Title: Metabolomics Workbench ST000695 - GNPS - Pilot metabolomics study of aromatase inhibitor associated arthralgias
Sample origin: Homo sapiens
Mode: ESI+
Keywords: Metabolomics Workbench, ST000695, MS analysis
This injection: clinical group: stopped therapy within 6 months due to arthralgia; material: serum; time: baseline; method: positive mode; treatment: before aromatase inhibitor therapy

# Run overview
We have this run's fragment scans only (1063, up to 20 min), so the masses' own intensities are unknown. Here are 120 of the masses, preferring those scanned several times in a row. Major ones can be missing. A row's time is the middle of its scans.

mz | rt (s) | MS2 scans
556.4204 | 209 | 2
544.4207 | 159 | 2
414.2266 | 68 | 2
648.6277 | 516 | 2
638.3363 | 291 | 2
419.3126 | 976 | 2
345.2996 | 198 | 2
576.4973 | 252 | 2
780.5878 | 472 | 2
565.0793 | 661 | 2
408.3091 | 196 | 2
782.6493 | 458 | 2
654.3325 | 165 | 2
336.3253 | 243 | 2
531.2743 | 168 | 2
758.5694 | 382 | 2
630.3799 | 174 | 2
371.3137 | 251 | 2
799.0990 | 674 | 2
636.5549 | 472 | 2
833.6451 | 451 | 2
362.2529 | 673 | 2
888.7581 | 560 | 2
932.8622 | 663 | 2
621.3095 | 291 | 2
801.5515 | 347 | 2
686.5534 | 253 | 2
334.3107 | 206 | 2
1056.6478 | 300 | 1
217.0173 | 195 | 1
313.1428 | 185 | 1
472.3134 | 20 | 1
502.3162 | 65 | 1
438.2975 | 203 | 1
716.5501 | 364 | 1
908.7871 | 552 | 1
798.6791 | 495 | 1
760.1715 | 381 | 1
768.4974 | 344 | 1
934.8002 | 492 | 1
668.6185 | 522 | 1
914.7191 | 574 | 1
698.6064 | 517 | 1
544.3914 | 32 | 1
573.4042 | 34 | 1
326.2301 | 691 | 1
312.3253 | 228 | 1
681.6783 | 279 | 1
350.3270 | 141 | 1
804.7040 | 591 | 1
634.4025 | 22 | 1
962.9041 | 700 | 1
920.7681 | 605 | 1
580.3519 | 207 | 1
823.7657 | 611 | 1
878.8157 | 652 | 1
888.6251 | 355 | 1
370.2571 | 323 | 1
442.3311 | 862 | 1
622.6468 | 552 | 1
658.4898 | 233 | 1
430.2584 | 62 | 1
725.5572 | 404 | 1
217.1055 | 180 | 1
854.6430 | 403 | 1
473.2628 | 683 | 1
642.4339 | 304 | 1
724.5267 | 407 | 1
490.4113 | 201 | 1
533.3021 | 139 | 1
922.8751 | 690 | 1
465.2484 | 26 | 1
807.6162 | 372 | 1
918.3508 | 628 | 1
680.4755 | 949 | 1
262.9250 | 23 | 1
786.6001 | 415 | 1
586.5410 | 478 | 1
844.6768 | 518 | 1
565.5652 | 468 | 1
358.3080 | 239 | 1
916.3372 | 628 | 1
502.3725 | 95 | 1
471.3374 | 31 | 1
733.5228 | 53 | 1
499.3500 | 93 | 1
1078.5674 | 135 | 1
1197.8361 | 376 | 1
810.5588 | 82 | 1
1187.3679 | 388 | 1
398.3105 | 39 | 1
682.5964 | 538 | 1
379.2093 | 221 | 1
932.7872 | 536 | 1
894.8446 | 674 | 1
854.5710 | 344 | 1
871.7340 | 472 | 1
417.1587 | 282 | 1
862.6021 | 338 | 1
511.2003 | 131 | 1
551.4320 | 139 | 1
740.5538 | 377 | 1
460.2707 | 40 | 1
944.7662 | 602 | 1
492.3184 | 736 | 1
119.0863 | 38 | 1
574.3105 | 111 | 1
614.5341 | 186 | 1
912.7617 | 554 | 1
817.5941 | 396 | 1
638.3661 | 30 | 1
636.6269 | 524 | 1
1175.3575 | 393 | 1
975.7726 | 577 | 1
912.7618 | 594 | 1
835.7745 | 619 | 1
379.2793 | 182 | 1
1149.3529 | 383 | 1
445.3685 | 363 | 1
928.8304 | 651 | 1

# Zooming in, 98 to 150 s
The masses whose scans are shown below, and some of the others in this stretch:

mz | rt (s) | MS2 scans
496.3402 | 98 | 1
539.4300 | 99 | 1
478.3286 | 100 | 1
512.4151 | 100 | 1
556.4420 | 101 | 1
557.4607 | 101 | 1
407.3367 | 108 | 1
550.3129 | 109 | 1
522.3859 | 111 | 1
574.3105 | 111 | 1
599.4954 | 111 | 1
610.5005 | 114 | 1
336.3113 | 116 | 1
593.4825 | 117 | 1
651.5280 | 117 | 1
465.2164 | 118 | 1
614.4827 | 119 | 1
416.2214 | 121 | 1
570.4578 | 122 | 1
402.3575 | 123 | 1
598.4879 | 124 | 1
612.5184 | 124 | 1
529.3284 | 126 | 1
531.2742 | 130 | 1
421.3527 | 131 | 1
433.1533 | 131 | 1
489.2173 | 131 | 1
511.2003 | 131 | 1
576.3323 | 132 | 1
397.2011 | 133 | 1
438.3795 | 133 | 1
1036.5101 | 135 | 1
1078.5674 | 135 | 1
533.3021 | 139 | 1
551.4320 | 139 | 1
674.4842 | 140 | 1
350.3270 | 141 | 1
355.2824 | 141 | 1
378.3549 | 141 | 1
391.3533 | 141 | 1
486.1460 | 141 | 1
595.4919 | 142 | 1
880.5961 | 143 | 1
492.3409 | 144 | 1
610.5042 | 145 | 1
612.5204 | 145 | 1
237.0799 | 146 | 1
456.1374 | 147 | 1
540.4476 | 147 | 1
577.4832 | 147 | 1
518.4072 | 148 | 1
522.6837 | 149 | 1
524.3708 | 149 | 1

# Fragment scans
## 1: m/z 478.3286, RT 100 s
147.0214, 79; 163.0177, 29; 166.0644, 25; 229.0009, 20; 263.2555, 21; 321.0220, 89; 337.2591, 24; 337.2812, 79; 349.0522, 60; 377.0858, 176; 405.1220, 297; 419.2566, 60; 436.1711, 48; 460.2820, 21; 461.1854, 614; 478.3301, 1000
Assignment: The ion is C24H49NO6P+. This ion alone may not settle the call. Some main peaks are unassigned, so the spectrum may be mixed.

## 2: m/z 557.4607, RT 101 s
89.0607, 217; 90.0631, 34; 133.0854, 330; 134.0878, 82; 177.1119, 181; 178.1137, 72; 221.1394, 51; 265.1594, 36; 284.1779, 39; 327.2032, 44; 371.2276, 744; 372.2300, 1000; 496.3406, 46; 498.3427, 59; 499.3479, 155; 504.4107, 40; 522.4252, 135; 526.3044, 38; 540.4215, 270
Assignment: Losses from the precursor: H2O + NH3 to 522.4252. Fragments with one fitting formula: 89.0607 C4H9O2+. Possible markers: 89.0607 (polyethylene glycol unit).

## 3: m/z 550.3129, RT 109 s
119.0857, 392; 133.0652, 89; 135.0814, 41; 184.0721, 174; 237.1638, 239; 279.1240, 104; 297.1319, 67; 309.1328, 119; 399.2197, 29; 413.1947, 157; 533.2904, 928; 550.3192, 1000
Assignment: Losses from the precursor: NH3 to 533.2904. Fragments with one fitting formula: 119.0857 C9H11+. Candidate ion formulas, none certain: C28H44N3O8+ 0.11.

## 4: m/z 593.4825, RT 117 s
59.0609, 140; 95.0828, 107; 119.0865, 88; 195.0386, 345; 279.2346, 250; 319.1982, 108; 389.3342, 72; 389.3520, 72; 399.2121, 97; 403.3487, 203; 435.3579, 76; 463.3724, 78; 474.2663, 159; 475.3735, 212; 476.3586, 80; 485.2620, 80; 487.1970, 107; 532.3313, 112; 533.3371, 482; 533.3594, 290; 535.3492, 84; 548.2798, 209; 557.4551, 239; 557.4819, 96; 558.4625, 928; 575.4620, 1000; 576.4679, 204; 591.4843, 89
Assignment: Fragments with one fitting formula: 119.0865 C9H11+, 59.0609 C2H7N2+.

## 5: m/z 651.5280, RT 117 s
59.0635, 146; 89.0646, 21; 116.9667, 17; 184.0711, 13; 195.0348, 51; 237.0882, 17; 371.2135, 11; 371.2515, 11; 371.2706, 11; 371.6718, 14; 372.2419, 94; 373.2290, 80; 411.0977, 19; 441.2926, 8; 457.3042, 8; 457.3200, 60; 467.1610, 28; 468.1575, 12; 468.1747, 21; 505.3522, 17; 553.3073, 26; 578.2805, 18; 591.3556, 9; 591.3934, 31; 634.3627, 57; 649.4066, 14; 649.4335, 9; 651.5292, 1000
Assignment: The ion is C38H71N2O6+. This ion alone may not settle the call.

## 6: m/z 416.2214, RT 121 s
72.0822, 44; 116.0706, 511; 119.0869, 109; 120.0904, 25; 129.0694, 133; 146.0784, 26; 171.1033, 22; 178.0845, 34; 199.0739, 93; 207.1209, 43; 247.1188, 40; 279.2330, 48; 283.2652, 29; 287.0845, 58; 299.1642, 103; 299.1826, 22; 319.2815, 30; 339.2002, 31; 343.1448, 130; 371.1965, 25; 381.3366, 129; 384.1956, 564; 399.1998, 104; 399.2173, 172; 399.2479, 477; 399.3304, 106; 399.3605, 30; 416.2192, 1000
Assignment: Losses from the precursor: CH4O to 384.1956. Fragments with one fitting formula: 119.0869 C9H11+, 116.0706 C5H10NO2+.

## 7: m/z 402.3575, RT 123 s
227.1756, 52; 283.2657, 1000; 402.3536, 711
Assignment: Candidate ion formulas, none certain: C23H48NO4+ 0.60.

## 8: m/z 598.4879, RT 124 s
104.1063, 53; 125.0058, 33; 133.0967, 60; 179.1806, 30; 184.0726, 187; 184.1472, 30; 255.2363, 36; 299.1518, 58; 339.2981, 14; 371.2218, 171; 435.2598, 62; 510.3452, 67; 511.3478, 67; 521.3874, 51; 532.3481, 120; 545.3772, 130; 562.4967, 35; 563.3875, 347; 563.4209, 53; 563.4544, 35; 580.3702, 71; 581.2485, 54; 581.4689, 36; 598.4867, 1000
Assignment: Losses from the precursor: H2O + NH3 to 563.4544. Fragments with one fitting formula: 133.0967 C5H13N2O2+, 104.1063 C5H14NO+. Possible markers: 104.1063 (choline).

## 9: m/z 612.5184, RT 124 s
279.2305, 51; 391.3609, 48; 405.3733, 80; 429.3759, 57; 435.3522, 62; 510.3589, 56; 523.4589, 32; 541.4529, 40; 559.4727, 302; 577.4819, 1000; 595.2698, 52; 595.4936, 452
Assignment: Ion C36H70NO6+, likely [M+NH4]+ of C36H66O6; structure open. Confidence 0.84.
Assigned peaks:
- 391.3609 C26H47O2+
- 405.3733 C27H49O2+
- 559.4727 C36H63O4+
- 577.4819 C36H65O5+
- 595.4936 C36H67O6+

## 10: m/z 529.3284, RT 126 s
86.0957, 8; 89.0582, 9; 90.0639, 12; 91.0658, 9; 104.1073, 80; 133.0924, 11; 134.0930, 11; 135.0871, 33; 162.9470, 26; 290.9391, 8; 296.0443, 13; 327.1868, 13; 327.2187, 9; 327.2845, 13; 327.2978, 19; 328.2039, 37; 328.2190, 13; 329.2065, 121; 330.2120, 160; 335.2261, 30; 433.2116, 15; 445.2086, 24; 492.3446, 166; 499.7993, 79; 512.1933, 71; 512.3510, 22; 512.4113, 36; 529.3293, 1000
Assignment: Fragments with one fitting formula: 104.1073 C5H14NO+, 86.0957 C5H12N+. Possible markers: 104.1073 (choline).

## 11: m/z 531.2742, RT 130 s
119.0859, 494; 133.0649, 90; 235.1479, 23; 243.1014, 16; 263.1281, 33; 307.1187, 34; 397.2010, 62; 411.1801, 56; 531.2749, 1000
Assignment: Tentative composition C33H39O6+. This ion alone may not settle the call. Confidence 0.83.
Assigned peaks:
- 119.0859 C9H11+
- 133.0649 C9H9O+
- 235.1479 C18H19+
- 263.1281 C15H19O4+
- 307.1187 C16H19O6+
- 397.2010 C24H29O5+
- 411.1801 C24H27O6+
- 531.2749 C33H39O6+ precursor

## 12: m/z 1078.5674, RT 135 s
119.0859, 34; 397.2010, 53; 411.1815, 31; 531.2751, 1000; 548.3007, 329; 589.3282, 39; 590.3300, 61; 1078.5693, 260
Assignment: Tentative composition C66H80NO12+. This ion alone may not settle the call. Some main peaks are unassigned, so the spectrum may be mixed.

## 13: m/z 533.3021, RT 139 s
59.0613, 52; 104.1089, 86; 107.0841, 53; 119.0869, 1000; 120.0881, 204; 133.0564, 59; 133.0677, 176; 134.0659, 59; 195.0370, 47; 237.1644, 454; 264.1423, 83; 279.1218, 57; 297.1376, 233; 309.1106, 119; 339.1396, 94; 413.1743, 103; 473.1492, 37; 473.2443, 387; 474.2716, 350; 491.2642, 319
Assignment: Fragments with one fitting formula: 119.0869 C9H11+, 59.0613 C2H7N2+.

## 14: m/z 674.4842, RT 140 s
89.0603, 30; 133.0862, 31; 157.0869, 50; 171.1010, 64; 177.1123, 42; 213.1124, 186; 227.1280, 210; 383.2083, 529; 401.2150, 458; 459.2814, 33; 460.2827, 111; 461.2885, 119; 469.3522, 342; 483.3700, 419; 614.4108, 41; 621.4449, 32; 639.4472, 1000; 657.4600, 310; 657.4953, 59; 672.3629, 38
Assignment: Tentative composition C36H68NO10+.
Assigned peaks:
- 157.0869 C8H13O3+
- 171.1010 C9H15O3+
- 213.1124 C11H17O4+
- 227.1280 C12H19O4+
- 469.3522 C27H49O6+
- 483.3700 C28H51O6+
- 639.4472 C36H63O9+
- 657.4600 C36H65O10+

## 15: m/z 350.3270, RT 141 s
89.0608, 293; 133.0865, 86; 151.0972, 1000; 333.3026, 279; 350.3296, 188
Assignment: [M+NH4]+ of C19H40O4; a weak lead is 2-[2-(2-tridecoxyethoxy)ethoxy]ethanol, CCCCCCCCCCCCCOCCOCCOCCO or something close to it. Confidence 0.51. Class: Organooxygen compounds.
Assigned peaks:
- 151.0972 C6H15O4+
- 333.3026 C19H41O4+
- 350.3296 C19H44NO4+ precursor

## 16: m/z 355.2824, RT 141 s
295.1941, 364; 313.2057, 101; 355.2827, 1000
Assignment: Comes out with scan 15, and the two masses fit one molecule, C19H40O4, as [M+NH4]+ there and [M+Na]+ here. The ion is then C19H40NaO4+.

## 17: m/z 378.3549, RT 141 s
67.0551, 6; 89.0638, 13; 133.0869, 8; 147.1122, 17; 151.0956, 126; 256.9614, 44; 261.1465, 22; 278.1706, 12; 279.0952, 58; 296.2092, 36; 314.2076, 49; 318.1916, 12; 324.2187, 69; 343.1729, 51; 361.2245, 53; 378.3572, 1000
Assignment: Fragments with one fitting formula: 147.1122 C6H15N2O2+, 133.0869 C6H13O3+.

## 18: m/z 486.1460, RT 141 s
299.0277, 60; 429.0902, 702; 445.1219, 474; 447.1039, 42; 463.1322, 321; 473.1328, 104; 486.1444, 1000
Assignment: Likely siloxane background ion. Confidence 0.95.

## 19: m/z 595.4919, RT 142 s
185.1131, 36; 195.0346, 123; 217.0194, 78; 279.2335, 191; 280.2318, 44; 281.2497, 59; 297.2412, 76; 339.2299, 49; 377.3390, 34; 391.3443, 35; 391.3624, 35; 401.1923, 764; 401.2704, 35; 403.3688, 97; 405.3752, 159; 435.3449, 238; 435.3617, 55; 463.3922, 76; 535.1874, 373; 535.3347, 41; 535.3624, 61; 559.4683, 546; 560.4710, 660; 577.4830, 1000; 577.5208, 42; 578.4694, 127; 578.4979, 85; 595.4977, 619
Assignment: Ion C36H67O6+, likely [M+H]+ of C36H66O6; structure open.

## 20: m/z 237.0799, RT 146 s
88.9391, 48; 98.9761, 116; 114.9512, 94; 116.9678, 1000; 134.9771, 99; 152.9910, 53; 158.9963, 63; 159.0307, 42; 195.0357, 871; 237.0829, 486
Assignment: Probably not a sample metabolite as such: calcium adduct ion, CaC8H21O3S+. Confidence 0.93.

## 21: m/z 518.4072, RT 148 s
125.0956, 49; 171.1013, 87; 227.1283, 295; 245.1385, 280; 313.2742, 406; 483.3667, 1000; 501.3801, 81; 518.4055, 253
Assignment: Tentative composition C28H56NO7+.
Assigned peaks:
- 125.0956 C8H13O+
- 171.1013 C9H15O3+
- 227.1283 C12H19O4+
- 245.1385 C12H21O5+
- 313.2742 C19H37O3+
- 483.3667 C28H51O6+
- 501.3801 C28H53O7+
- 518.4055 C28H56NO7+ precursor

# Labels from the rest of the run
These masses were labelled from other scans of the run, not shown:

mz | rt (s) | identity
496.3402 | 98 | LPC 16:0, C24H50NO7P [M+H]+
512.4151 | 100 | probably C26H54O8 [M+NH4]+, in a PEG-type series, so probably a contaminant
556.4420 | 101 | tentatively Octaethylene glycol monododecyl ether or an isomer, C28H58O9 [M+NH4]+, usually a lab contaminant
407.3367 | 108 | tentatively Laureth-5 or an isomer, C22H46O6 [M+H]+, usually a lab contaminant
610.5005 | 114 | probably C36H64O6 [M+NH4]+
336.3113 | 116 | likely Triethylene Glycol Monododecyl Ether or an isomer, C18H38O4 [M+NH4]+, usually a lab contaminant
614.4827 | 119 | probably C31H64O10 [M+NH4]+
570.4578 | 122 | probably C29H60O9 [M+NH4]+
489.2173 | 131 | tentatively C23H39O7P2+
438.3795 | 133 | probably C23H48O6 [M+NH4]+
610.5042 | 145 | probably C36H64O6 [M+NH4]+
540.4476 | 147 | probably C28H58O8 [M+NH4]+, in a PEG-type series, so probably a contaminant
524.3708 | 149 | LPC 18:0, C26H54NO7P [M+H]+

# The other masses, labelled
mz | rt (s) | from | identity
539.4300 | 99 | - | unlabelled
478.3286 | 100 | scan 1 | probably C24H49NO6P+ (the spectrum may be mixed)
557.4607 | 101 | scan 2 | unlabelled
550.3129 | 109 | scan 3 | unlabelled
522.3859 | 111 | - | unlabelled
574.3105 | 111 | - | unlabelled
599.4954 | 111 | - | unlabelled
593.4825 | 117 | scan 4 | unlabelled
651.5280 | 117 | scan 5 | probably C38H71N2O6+
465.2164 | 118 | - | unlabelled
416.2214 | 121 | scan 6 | unlabelled
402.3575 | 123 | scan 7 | unlabelled
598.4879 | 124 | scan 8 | unlabelled
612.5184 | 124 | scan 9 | probably C36H66O6 [M+NH4]+
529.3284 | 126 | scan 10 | unlabelled
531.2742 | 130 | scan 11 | tentatively C33H39O6+
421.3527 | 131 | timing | probably [M+H]+ of the molecule that gives 438.3795 (C23H48O6)
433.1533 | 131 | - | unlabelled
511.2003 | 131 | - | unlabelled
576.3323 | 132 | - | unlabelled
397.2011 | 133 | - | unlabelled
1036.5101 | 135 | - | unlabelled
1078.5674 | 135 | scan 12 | tentatively C66H80NO12+ (the spectrum may be mixed)
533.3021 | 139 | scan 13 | unlabelled
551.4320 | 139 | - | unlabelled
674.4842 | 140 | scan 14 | tentatively C36H68NO10+
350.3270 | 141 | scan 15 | tentatively 2-[2-(2-tridecoxyethoxy)ethoxy]ethanol or an isomer, C19H40O4 [M+NH4]+, usually a lab contaminant
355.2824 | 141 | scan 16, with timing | probably [M+Na]+ of the molecule that gives 350.3270 (tentatively 2-[2-(2-tridecoxyethoxy)ethoxy]ethanol or an isomer), usually a lab contaminant
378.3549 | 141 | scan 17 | unlabelled
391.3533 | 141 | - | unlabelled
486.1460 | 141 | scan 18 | probably a siloxane background ion
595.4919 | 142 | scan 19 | probably C36H66O6 [M+H]+
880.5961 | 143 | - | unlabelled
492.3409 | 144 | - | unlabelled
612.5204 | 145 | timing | probably [M+NH4]+ of the molecule that gives 595.4919 (C36H66O6)
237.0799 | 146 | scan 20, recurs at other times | probably a calcium adduct ion (perhaps background, or a peak's tail)
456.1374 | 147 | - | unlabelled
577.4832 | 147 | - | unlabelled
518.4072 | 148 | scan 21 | tentatively C28H56NO7+
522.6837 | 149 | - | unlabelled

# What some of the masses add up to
- At 133 s, 2 masses probably come from one molecule, C23H48O6: 438.3795 [M+NH4]+ and 421.3527 [M+H]+.
- At 141 s, 2 masses probably come from one molecule, tentatively 2-[2-(2-tridecoxyethoxy)ethoxy]ethanol or an isomer (C19H40O4), usually a lab contaminant: 350.3270 [M+NH4]+ and 355.2824 [M+Na]+.
- At 142 s, 2 masses probably come from one molecule, C36H66O6: 595.4919 [M+H]+ and 612.5204 [M+NH4]+.